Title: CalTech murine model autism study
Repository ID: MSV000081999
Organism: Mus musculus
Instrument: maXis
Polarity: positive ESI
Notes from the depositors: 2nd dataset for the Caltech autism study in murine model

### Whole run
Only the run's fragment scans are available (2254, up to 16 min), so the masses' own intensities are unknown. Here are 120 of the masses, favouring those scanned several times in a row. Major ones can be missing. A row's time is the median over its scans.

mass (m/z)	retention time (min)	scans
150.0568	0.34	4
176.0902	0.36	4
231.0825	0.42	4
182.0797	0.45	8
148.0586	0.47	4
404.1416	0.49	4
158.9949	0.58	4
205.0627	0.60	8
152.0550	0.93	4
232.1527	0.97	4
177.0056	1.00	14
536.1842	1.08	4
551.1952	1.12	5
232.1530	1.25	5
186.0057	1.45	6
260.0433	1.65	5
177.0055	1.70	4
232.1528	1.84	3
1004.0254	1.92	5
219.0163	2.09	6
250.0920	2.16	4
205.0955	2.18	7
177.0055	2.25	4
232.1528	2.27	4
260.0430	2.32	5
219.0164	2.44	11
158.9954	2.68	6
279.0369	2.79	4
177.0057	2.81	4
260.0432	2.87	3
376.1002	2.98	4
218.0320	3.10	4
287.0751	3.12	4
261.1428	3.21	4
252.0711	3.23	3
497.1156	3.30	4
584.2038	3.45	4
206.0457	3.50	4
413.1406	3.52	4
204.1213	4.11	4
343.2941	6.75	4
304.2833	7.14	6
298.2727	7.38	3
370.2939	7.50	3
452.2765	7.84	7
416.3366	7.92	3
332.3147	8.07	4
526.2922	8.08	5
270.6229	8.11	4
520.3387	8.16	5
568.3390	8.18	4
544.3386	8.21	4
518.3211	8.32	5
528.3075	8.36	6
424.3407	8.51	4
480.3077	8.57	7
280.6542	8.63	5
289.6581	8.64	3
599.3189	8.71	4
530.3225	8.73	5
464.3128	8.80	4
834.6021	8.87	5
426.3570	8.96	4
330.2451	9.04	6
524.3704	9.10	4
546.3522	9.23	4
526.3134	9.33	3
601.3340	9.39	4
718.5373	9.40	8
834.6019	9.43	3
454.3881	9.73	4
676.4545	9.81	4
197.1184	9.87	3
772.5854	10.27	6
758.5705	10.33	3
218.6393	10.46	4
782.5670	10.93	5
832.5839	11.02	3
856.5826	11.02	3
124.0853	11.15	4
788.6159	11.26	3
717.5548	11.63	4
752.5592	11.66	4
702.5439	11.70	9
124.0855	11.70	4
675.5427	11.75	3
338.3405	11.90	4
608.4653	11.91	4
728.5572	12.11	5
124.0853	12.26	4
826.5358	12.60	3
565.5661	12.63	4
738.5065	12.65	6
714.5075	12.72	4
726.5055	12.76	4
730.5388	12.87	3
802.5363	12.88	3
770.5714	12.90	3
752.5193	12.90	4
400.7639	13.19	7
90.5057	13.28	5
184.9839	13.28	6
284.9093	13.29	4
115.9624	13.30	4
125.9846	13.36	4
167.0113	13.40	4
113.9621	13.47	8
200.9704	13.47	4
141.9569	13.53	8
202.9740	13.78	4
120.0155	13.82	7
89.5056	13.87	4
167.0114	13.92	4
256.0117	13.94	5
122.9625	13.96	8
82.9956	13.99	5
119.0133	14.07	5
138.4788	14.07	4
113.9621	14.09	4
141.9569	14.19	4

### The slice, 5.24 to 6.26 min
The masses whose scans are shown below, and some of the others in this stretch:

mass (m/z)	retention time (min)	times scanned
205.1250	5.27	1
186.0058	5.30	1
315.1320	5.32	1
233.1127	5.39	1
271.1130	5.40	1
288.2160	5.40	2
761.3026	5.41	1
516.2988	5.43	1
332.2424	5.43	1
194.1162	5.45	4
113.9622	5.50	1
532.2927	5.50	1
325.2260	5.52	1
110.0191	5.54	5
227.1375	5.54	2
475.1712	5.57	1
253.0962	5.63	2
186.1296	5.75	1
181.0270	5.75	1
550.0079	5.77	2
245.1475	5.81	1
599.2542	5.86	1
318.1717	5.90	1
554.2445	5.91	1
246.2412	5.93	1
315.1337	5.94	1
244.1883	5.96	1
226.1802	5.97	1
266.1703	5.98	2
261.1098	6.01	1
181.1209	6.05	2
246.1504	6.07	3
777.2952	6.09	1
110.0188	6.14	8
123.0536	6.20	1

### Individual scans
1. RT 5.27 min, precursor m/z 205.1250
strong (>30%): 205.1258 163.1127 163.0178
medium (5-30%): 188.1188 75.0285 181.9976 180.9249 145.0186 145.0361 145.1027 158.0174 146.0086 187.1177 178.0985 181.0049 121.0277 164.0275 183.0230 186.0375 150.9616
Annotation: Mass differences fit C2H2O to 163.1127, C2H4O2 to 145.1027.

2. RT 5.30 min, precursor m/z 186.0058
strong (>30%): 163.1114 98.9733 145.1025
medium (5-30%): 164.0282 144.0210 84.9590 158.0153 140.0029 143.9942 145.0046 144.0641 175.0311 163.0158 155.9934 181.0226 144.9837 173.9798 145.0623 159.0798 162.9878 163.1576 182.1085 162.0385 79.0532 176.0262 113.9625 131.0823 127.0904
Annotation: Mass differences fit CH2O to 155.9934, C2H2O to 143.9942.

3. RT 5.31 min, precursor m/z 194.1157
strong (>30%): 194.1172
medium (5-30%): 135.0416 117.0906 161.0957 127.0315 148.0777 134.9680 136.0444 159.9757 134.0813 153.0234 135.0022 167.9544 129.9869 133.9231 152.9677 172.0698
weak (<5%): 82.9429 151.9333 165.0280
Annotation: Tentative composition C11H16NO2+. A better scan would help confirm this.

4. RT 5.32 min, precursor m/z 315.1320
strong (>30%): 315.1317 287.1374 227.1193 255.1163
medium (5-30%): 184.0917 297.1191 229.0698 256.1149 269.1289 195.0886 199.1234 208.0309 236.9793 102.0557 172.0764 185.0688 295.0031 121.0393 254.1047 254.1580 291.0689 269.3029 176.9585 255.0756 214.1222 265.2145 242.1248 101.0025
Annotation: Likely formula C17H18N2O4 ([M+H]+, ion C17H19N2O4+).

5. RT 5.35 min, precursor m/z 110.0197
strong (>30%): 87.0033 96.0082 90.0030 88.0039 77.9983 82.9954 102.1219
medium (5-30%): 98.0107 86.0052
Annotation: Reads as inorganic or metal-containing ion. A better scan would help confirm this.

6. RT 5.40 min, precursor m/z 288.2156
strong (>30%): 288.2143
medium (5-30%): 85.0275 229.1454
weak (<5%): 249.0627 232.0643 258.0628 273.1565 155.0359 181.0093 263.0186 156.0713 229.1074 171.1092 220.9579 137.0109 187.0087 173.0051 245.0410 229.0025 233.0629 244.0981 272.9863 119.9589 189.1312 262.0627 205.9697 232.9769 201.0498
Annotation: Composition C15H30NO4+; not identified further.

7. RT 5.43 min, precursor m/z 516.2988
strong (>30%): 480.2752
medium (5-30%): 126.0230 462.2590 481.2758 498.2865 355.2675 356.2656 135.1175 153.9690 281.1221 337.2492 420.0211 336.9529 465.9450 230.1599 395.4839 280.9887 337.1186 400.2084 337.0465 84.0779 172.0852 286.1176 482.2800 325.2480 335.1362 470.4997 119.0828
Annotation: Composition C26H46NO7S+; not identified further. Likely class: Steroids and steroid derivatives.
Possible structures for C26H45NO7S [M+H]+ (probability):
taurohyocholic acid, CC(CCC(=O)NCCS(=O)(=O)O)C1CCC2C3C(O)C(O)C4CC(O)CCC4(C)C3CCC12C 0.15
CC(CCC(=O)NCCS(=O)(=O)O)C1CCC2C3(O)CCC4CC(O)CCC4(C)C3CC(O)C12C 0.05
other 0.80
Peaks:
498.2865 C26H44NO6S+ (H2O lost)
480.2752 C26H42NO5S+ (2 H2O lost)
400.2084 C20H34NO5S+
337.2492 C24H33O+
325.2480 C23H33O+

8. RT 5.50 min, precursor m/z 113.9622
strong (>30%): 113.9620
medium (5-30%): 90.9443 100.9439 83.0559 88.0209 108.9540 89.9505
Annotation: Reads as inorganic or metal-containing ion.

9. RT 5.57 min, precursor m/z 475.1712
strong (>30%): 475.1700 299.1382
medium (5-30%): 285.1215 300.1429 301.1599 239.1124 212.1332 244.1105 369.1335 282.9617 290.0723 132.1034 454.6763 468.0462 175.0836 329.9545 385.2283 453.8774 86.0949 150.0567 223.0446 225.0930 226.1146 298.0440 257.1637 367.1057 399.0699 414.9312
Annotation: Mass differences fit C6H8O6 to 299.1382.

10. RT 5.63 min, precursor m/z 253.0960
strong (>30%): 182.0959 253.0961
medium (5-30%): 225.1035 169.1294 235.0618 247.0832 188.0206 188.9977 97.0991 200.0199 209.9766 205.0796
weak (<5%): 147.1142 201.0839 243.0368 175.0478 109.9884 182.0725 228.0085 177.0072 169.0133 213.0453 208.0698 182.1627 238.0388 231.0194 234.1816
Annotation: [M+H]+ of C15H12N2O2; best candidate, uncertain: phenytoin, O=C1NC(=O)C(c2ccccc2)(c2ccccc2)N1.
Possible structures for C15H12N2O2 [M+H]+ (probability):
phenytoin, O=C1NC(=O)C(c2ccccc2)(c2ccccc2)N1 0.56
other 0.44
Peaks:
253.0961 precursor
182.0959 C13H12N+ (C2HNO2 lost)
175.0478 C9H7N2O2+ (C6H6 lost)

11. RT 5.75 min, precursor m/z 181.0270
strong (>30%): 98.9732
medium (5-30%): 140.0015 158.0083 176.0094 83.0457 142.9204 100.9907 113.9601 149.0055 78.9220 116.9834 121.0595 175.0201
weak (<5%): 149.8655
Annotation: Tentative composition C7H6ClN4+.
Possible structures for C7H5ClN4 [M+H]+ (probability):
4-chloro-2-methylpteridine, Cc1nc(Cl)c2nccnc2n1 0.10
other 0.90
Peaks:
98.9732 C3ClN2+ (C4H6N2 lost)

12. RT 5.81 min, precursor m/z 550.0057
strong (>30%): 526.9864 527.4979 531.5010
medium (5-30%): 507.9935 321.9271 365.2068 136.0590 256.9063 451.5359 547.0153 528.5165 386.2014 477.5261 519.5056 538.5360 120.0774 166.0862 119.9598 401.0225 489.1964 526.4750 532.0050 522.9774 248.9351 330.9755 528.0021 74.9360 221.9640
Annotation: Mass differences fit C2H2O to 507.9935.

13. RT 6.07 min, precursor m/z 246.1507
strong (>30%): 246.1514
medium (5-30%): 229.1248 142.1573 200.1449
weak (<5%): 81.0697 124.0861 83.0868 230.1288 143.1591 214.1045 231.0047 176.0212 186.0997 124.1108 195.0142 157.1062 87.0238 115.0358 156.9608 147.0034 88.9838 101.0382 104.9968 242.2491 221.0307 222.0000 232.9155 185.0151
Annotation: Likely formula C12H23NO2S ([M+H]+, ion C12H24NO2S+). A better scan would help confirm this.
Peaks:
246.1514 precursor
229.1248 C12H21O2S+ (NH3 lost)
200.1449 C11H22NS+ (CH2O2 lost)
142.1573 C9H20N+
124.1108 C8H14N+
101.0382 C8H5+
81.0697 C6H9+

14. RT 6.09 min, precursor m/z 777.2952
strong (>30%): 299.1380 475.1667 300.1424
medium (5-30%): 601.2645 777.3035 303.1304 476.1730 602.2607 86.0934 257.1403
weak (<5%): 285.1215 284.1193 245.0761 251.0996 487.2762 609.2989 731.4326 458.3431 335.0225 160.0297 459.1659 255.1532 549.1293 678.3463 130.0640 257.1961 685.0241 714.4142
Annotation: Tentative composition C39H45N4O13+.
Peaks:
303.1304 C16H19N2O4+
285.1215 C16H17N2O3+

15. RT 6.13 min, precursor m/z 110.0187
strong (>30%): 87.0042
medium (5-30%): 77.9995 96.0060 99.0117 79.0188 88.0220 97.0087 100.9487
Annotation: Reads as inorganic or metal-containing ion.

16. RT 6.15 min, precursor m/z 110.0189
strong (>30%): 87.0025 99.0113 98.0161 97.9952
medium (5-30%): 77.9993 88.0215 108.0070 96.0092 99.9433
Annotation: Reads as inorganic or metal-containing ion.

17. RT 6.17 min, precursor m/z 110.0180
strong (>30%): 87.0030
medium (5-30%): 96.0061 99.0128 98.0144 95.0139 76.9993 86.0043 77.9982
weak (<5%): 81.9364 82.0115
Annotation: Reads as magnesium adduct ion (MgC2H7O2Na+).

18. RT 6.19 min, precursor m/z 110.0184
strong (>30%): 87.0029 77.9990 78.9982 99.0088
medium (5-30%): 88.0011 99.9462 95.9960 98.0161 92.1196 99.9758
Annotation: Reads as inorganic or metal-containing ion. A better scan would help confirm this.

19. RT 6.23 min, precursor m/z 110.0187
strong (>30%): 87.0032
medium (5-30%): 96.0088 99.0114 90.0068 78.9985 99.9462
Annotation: Reads as inorganic or metal-containing ion. A better scan would help confirm this.

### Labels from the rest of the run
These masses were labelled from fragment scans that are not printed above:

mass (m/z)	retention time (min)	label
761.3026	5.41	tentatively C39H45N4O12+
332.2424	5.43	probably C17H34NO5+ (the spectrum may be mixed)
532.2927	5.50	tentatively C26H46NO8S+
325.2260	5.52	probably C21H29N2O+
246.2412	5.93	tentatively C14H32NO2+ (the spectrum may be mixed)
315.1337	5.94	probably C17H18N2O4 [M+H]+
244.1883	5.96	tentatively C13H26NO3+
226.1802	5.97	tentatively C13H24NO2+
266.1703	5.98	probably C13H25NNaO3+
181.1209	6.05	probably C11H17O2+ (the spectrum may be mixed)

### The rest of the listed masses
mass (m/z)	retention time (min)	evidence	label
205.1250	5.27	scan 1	no label
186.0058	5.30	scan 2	no label
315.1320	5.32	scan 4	probably C17H18N2O4 [M+H]+
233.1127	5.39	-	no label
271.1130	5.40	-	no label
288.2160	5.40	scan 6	probably C15H30NO4+
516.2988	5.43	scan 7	C26H46NO7S+
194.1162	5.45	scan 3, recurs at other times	tentatively C11H16NO2+ (perhaps background, or a peak's tail)
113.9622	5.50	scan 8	probably an inorganic or metal-containing ion
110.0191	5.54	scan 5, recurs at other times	probably an inorganic or metal-containing ion (perhaps background, or a peak's tail)
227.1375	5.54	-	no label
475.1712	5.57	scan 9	no label
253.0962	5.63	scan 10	tentatively phenytoin, C15H12N2O2 [M+H]+
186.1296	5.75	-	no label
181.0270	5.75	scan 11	tentatively C7H6ClN4+
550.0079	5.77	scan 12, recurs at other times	no label (perhaps background, or a peak's tail)
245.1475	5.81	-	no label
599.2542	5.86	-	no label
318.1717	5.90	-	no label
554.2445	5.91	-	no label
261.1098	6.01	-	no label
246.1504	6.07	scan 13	probably C12H23NO2S [M+H]+
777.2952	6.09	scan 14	tentatively C39H45N4O13+
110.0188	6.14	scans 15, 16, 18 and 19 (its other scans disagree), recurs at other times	probably an inorganic or metal-containing ion (perhaps background, or a peak's tail)
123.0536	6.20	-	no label